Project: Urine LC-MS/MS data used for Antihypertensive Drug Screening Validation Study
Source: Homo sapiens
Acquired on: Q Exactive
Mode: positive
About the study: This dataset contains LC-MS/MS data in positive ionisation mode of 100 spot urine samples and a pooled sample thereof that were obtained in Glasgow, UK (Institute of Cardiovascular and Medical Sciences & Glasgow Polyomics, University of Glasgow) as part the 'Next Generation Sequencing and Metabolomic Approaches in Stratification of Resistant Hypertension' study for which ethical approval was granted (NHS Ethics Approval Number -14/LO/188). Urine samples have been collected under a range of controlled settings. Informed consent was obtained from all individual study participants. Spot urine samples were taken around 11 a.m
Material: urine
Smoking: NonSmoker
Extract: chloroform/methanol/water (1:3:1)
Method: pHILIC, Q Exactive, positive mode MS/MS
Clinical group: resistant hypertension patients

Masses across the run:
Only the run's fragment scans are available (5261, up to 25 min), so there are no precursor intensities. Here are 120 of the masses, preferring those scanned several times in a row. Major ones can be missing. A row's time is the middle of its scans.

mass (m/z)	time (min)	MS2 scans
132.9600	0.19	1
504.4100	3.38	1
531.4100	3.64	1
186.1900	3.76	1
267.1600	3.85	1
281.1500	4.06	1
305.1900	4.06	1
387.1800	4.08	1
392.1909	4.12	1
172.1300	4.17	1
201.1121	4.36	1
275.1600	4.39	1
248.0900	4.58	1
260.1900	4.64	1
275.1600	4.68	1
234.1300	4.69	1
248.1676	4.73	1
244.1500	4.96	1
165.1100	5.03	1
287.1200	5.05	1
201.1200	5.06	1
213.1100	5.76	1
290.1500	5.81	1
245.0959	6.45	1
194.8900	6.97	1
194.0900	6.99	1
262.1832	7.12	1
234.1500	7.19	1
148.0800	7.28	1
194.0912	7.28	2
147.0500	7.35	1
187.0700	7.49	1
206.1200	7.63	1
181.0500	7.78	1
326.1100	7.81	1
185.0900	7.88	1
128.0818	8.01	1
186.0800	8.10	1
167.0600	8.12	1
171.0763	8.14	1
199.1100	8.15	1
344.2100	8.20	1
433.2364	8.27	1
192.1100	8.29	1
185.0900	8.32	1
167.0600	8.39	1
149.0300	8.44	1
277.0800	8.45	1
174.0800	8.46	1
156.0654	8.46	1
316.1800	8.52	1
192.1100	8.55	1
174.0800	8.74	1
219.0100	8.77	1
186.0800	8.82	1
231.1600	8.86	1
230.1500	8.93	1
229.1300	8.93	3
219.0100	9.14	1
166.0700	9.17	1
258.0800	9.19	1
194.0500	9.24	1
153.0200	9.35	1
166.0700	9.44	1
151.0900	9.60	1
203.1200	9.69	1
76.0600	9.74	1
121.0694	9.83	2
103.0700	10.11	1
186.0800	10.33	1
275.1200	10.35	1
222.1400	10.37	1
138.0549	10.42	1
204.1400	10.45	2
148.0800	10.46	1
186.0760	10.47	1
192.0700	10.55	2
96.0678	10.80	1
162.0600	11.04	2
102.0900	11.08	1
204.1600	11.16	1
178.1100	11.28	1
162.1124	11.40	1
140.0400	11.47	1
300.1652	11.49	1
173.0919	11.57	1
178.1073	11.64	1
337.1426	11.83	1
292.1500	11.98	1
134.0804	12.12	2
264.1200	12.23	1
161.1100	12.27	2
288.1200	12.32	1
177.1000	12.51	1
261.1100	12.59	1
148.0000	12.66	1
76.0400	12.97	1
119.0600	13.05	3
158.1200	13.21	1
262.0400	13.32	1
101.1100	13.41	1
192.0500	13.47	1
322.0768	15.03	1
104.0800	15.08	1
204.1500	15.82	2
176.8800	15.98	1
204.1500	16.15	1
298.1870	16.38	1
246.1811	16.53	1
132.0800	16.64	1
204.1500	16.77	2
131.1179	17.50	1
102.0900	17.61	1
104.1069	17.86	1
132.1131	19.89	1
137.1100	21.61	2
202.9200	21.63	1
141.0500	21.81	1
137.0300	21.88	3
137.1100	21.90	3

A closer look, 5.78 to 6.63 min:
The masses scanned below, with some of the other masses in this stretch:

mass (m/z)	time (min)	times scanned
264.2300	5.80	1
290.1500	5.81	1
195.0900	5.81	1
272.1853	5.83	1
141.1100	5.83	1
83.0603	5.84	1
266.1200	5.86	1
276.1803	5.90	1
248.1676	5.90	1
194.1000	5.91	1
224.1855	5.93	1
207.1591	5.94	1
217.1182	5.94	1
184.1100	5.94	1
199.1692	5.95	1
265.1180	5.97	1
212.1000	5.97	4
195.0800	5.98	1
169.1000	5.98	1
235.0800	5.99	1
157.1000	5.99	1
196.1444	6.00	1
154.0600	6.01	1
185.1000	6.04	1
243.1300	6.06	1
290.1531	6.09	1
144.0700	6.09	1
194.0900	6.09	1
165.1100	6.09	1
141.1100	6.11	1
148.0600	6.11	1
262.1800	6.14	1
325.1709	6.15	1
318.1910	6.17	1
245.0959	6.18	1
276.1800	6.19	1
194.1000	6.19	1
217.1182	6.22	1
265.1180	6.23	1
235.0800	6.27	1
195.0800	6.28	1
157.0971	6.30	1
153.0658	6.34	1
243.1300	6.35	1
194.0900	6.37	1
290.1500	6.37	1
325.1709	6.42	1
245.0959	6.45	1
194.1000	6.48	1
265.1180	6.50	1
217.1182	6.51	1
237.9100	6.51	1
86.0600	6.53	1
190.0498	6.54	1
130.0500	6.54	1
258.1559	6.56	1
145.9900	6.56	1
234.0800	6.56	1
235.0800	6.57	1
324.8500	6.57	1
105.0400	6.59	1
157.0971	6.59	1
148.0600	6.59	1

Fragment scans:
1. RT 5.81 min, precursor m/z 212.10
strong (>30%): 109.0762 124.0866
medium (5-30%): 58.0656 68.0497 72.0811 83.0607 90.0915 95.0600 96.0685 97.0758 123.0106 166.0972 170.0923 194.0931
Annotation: Fragments with one fitting formula: 170.0923 C7H12N3O2+, 97.0758 C5H9N2+, 90.0915 C4H12NO+, 83.0607 C4H7N2+, 72.0811 C4H10N+, 68.0497 C4H6N+, 58.0656 C3H8N+.

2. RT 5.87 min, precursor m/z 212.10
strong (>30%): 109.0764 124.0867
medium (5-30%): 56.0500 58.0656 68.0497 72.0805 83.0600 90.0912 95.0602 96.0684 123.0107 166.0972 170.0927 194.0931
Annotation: Fragments with one fitting formula: 170.0927 C7H12N3O2+, 90.0912 C4H12NO+, 83.0600 C4H7N2+, 72.0805 C4H10N+, 68.0497 C4H6N+.

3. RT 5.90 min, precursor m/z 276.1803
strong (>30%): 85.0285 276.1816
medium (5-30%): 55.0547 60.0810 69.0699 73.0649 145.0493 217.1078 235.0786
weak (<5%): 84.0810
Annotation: Fragments are those of a acylcarnitine. Mass fits CAR 6:0;O, C13H25NO5, as [M+H]+. The places of the oxygens and of any double bond are not determined.
Peaks: m/z 55.0547 C4H7+; m/z 60.0810 C3H10N+; m/z 69.0699 C5H9+; m/z 73.0649 C4H9O+; m/z 84.0810 C5H10N+; m/z 85.0285 C4H5O2+; m/z 145.0493 C6H9O4+; m/z 217.1078 C10H17O5+; m/z 276.1816 C13H26NO5+ precursor

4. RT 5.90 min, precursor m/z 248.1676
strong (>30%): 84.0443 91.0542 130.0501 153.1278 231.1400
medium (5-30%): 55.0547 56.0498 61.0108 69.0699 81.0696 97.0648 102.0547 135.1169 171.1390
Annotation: Fragments with one fitting formula: 102.0547 C4H8NO2+, 69.0699 C5H9+, 56.0498 C3H6N+, 55.0547 C4H7+.

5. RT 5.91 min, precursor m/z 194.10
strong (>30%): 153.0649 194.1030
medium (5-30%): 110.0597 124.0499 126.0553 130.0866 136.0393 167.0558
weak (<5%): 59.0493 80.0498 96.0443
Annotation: Not annotated.

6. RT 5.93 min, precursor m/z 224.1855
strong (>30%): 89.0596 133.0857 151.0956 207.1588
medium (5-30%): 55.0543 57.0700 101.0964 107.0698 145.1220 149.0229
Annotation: Fragments with one fitting formula: 107.0698 C4H11O3+.

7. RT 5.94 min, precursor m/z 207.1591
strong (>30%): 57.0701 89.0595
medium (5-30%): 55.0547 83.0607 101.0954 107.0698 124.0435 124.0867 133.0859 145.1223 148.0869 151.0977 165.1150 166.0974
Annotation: Fragments with one fitting formula: 151.0977 C7H11N4+, 148.0869 C8H10N3+, 145.1223 C8H17O2+, 133.0859 C6H13O3+, 124.0867 C6H10N3+, 107.0698 C4H11O3+, 89.0595 C4H9O2+, 83.0607 C4H7N2+, 57.0701 C4H9+. Commonly read as 133.0859 (polyethylene glycol unit), 89.0595 (polyethylene glycol unit), though other structures fit.

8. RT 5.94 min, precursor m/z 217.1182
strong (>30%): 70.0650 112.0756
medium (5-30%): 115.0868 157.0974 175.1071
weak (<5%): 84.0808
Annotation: [M+H]+, C9H16N2O4, CC(=O)NCCCC(NC(C)=O)C(=O)O, 2,5-Bis(acetylamino)pentanoic acid [level 2].
Peaks: m/z 70.0650 C4H8N+; m/z 84.0808 C5H10N+; m/z 112.0756 C6H10NO+; m/z 115.0868 C5H11N2O+; m/z 157.0974 C7H13N2O2+; m/z 175.1071 C7H15N2O3+

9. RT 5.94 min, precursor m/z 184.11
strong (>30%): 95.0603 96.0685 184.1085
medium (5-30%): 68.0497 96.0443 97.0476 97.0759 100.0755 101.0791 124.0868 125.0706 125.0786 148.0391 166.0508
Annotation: Fragments with one fitting formula: 68.0497 C4H6N+.

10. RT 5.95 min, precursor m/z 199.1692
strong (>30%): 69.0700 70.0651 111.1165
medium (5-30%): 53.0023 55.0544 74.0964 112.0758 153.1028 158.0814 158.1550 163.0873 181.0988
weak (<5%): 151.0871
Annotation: Fragments with one fitting formula: 111.1165 C8H15+, 69.0700 C5H9+, 55.0544 C4H7+.

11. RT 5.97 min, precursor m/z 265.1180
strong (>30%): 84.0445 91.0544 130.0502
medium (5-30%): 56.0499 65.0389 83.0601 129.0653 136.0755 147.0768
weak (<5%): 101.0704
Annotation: [M+H]+ of Phenylacetylglutamine (C13H16N2O4); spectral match. NC(=O)CCC(NC(=O)Cc1ccccc1)C(=O)O.
Peaks: m/z 56.0499 C3H6N+; m/z 65.0389 C5H5+; m/z 83.0601 C4H7N2+; m/z 84.0445 C4H6NO+; m/z 91.0544 C7H7+ benzyl/tropylium; m/z 101.0704 C4H9N2O+; m/z 129.0653 C5H9N2O2+; m/z 130.0502 C5H8NO3+ from *C(CCC(N)=O)C(=O)O; m/z 136.0755 C8H10NO+ from *NC(=O)Cc1ccccc1; m/z 147.0768 C5H11N2O3+ from *NC(CCC(N)=O)C(=O)O

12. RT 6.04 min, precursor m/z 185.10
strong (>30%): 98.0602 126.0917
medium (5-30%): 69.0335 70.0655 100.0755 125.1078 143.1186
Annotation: Best ion formula, uncertain: C9H14NO3+. The selected precursor is its M+1 isotope peak.

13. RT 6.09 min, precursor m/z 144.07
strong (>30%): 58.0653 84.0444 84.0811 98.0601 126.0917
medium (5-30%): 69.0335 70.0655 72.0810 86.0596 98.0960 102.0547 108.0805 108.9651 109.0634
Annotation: Fragments with one fitting formula: 98.0960 C6H12N+, 84.0811 C5H10N+, 72.0810 C4H10N+, 70.0655 C4H8N+. Commonly read as 84.0811 (lysine or pipecolate immonium), 70.0655 (proline immonium), though other structures fit.

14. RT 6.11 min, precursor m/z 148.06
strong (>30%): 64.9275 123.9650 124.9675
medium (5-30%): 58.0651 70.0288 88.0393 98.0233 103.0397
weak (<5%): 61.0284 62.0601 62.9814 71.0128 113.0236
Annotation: Fragments with one fitting formula: 88.0393 C3H6NO2+, 70.0288 C3H4NO+, 58.0651 C3H8N+.

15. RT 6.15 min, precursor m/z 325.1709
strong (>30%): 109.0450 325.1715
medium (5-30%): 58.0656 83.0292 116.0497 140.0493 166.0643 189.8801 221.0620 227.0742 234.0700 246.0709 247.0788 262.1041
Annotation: Level 3: C20H21FN2O | [M+H]+ | Citalopram or isomer | CN(C)CCCC1(c2ccc(F)cc2)OCc2cc(C#N)ccc21.
Peaks: m/z 58.0656 C3H8N+; m/z 83.0292 C5H4F+; m/z 109.0450 C7H6F+; m/z 140.0493 C10H6N+; m/z 166.0643 C12H8N+; m/z 325.1715 C20H22FN2O+ precursor

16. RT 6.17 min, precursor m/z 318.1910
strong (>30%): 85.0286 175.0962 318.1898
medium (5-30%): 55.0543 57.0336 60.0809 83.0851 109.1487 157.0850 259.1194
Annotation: Lipid: CAR 8:1;O2 (C15H27NO6, [M+H]+).
Peaks: m/z 55.0543 C4H7+; m/z 57.0336 C3H5O+; m/z 60.0809 C3H10N+; m/z 83.0851 C6H11+; m/z 85.0286 C4H5O2+; m/z 157.0850 C8H13O3+; m/z 175.0962 C8H15O4+; m/z 318.1898 C15H28NO6+ precursor

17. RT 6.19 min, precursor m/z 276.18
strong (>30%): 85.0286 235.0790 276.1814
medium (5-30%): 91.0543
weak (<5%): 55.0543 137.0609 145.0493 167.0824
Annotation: [M+H]+ of CAR 6:0;O, C13H25NO5 (rule-based lipid annotation).
Peaks: m/z 55.0543 C4H7+; m/z 85.0286 C4H5O2+; m/z 91.0543 C7H7+; m/z 145.0493 C6H9O4+; m/z 276.1814 C13H26NO5+ precursor

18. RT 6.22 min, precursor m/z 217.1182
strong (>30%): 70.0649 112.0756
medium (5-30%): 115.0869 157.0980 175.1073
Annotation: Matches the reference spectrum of 2,5-Bis(acetylamino)pentanoic acid. Formula C9H16N2O4, ion [M+H]+, structure CC(=O)NCCCC(NC(C)=O)C(=O)O. A positional isomer or stereoisomer could give the same spectrum.
Peaks: m/z 70.0649 C4H8N+; m/z 112.0756 C6H10NO+; m/z 115.0869 C5H11N2O+; m/z 157.0980 C7H13N2O2+; m/z 175.1073 C7H15N2O3+

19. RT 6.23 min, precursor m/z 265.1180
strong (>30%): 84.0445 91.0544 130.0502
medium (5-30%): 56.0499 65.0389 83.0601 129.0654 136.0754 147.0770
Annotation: Level 2: Phenylacetylglutamine | C13H16N2O4 | [M+H]+ | NC(=O)CCC(NC(=O)Cc1ccccc1)C(=O)O.
Peaks: m/z 56.0499 C3H6N+; m/z 83.0601 C4H7N2+; m/z 84.0445 C4H6NO+; m/z 91.0544 C7H7+ benzyl/tropylium; m/z 129.0654 C5H9N2O2+; m/z 130.0502 C5H8NO3+ from *C(CCC(N)=O)C(=O)O; m/z 136.0754 C8H10NO+ from *NC(=O)Cc1ccccc1; m/z 147.0770 C5H11N2O3+ from *NC(CCC(N)=O)C(=O)O

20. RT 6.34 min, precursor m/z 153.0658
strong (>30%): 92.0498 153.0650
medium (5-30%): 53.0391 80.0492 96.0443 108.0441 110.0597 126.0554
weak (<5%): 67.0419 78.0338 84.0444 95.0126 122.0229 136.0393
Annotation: [M+H]+ of C7H8N2O2; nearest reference Cn1ccc(=O)c(C(=N)O)c1, or a close isomer. Could also be N1-Methyl-2-pyridone-5-carboxamide (Cn1cc(C(=N)O)ccc1=O).
Peaks: m/z 53.0391 C4H5+; m/z 78.0338 C5H4N+; m/z 80.0492 C5H6N+; m/z 84.0444 C4H6NO+; m/z 92.0498 C6H6N+; m/z 95.0126 C5H3O2+; m/z 108.0441 C6H6NO+; m/z 136.0393 C7H6NO2+; m/z 153.0650 C7H9N2O2+ precursor

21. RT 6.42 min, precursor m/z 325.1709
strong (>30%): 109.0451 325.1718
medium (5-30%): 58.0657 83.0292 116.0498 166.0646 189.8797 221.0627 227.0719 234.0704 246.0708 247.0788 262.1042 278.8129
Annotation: Fragments with one fitting formula: 116.0498 C8H6N+.

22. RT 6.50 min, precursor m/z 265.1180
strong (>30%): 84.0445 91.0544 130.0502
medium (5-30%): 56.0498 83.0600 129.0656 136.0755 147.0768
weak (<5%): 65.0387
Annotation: Phenylacetylglutamine, C13H16N2O4, [M+H]+, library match (level 2). SMILES NC(=O)CCC(NC(=O)Cc1ccccc1)C(=O)O.
Peaks: m/z 56.0498 C3H6N+; m/z 83.0600 C4H7N2+; m/z 84.0445 C4H6NO+; m/z 91.0544 C7H7+ benzyl/tropylium; m/z 129.0656 C5H9N2O2+; m/z 130.0502 C5H8NO3+ from *C(CCC(N)=O)C(=O)O; m/z 136.0755 C8H10NO+ from *NC(=O)Cc1ccccc1; m/z 147.0768 C5H11N2O3+ from *NC(CCC(N)=O)C(=O)O

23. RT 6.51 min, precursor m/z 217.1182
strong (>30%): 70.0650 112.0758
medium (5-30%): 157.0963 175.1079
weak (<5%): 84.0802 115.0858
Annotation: Neutral formula C9H16N2O4 ([M+H]+); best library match 2,5-Bis(acetylamino)pentanoic acid, SMILES OC(=O)C(CCCNC(C)=O)NC(C)=O. Stereochemistry is not determined.
Peaks: m/z 70.0650 C4H8N+; m/z 84.0802 C5H10N+; m/z 112.0758 C6H10NO+; m/z 115.0858 C5H11N2O+; m/z 157.0963 C7H13N2O2+; m/z 175.1079 C7H15N2O3+

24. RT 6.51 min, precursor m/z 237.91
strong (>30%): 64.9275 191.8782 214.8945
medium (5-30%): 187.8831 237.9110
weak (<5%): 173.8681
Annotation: Likely inorganic or metal-containing ion.

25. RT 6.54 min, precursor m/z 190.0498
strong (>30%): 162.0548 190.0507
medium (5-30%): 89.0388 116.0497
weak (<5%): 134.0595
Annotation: Neutral formula C10H7NO3 ([M+H]+); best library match Kynurenic acid, SMILES OC(=O)c1cc(=O)c2ccccc2[nH]1.
Peaks: m/z 89.0388 C7H5+; m/z 116.0497 C8H6N+; m/z 134.0595 C8H8NO+; m/z 162.0548 C9H8NO2+; m/z 190.0507 C10H8NO3+ precursor

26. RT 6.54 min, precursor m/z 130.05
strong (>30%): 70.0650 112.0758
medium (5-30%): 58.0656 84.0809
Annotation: Fragments with one fitting formula: 70.0650 C4H8N+, 58.0656 C3H8N+. Commonly read as 70.0650 (proline immonium), though other structures fit.

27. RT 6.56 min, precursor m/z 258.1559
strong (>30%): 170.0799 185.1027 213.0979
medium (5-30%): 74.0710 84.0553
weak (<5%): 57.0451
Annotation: Fragments with one fitting formula: 84.0553 C3H6N3+, 74.0710 C2H8N3+.

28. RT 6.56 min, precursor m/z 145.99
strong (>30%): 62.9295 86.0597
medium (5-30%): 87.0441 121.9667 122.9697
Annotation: Likely inorganic or metal-containing ion. A better scan would help confirm this.

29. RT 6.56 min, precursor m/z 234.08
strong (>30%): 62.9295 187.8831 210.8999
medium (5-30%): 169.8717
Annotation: Likely inorganic or metal-containing ion.

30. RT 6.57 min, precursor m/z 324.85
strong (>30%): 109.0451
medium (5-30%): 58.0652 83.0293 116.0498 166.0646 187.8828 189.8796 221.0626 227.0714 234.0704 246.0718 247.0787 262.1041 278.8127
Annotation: Likely inorganic or metal-containing ion. A better scan would help confirm this.

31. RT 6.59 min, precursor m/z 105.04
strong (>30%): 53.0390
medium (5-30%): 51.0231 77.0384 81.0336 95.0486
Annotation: Unassigned.

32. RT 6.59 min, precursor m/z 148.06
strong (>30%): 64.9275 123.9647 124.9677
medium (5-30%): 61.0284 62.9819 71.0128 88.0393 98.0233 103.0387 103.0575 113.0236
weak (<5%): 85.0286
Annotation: Fragments with one fitting formula: 103.0387 C4H7O3+, 88.0393 C3H6NO2+, 71.0128 C3H3O2+, 61.0284 C2H5O2+.

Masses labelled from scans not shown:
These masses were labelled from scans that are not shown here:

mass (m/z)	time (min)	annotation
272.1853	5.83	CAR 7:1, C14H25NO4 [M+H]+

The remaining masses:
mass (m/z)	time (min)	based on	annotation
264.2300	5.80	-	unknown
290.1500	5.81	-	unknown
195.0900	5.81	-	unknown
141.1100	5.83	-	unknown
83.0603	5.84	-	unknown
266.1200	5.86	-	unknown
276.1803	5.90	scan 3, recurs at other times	CAR 6:0;O, C13H25NO5 [M+H]+ (perhaps background, or a peak's tail)
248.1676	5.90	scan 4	unknown
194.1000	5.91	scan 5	unknown
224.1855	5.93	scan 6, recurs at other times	unknown (perhaps background, or a peak's tail)
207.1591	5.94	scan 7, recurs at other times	unknown (perhaps background, or a peak's tail)
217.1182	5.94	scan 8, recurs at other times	putatively 2,5-Bis(acetylamino)pentanoic acid, C9H16N2O4 [M+H]+ (perhaps background, or a peak's tail)
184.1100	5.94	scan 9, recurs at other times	unknown (perhaps background, or a peak's tail)
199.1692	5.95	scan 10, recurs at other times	unknown (perhaps background, or a peak's tail)
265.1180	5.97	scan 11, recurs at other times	putatively Phenylacetylglutamine, C13H16N2O4 [M+H]+ (perhaps background, or a peak's tail)
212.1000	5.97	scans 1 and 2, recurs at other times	unknown (perhaps background, or a peak's tail)
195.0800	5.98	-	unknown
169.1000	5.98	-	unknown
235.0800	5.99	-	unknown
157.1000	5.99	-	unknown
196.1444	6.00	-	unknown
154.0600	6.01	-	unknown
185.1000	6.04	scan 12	perhaps an isotope peak of C9H14NO3+
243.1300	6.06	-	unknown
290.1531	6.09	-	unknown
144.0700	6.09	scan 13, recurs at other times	unknown (perhaps background, or a peak's tail)
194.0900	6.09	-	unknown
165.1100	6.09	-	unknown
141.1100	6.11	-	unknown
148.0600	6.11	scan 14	unknown
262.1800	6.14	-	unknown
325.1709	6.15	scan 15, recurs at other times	tentatively Citalopram or an isomer, C20H21FN2O [M+H]+ (perhaps background, or a peak's tail)
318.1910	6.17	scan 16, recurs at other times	CAR 8:1;O2, C15H27NO6 [M+H]+ (perhaps background, or a peak's tail)
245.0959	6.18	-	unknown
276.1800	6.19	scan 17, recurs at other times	CAR 6:0;O, C13H25NO5 [M+H]+ (perhaps background, or a peak's tail)
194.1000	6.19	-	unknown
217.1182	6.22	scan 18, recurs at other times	putatively 2,5-Bis(acetylamino)pentanoic acid, C9H16N2O4 [M+H]+ (perhaps background, or a peak's tail)
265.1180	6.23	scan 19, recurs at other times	putatively Phenylacetylglutamine, C13H16N2O4 [M+H]+ (perhaps background, or a peak's tail)
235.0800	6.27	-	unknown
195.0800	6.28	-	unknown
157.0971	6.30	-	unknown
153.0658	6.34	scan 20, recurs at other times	tentatively Cn1ccc(=O)c(C(=N)O)c1 or an isomer, C7H8N2O2 [M+H]+ (perhaps background, or a peak's tail)
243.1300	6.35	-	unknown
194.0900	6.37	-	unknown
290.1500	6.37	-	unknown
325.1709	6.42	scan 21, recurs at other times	unknown (perhaps background, or a peak's tail)
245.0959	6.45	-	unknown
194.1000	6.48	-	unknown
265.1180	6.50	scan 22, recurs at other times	putatively Phenylacetylglutamine, C13H16N2O4 [M+H]+ (perhaps background, or a peak's tail)
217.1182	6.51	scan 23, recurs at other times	putatively 2,5-Bis(acetylamino)pentanoic acid, C9H16N2O4 [M+H]+ (perhaps background, or a peak's tail)
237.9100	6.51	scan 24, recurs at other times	probably an inorganic or metal-containing ion (perhaps background, or a peak's tail)
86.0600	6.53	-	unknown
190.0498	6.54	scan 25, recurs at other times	putatively Kynurenic acid, C10H7NO3 [M+H]+ (perhaps background, or a peak's tail)
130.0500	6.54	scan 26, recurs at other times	unknown (perhaps background, or a peak's tail)
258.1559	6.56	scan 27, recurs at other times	unknown (perhaps background, or a peak's tail)
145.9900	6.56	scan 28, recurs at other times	probably an inorganic or metal-containing ion (perhaps background, or a peak's tail)
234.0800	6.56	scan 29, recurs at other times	probably an inorganic or metal-containing ion (perhaps background, or a peak's tail)
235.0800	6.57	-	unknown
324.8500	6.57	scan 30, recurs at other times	probably an inorganic or metal-containing ion (perhaps background, or a peak's tail)
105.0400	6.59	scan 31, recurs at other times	unknown (perhaps background, or a peak's tail)
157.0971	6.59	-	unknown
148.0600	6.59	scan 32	unknown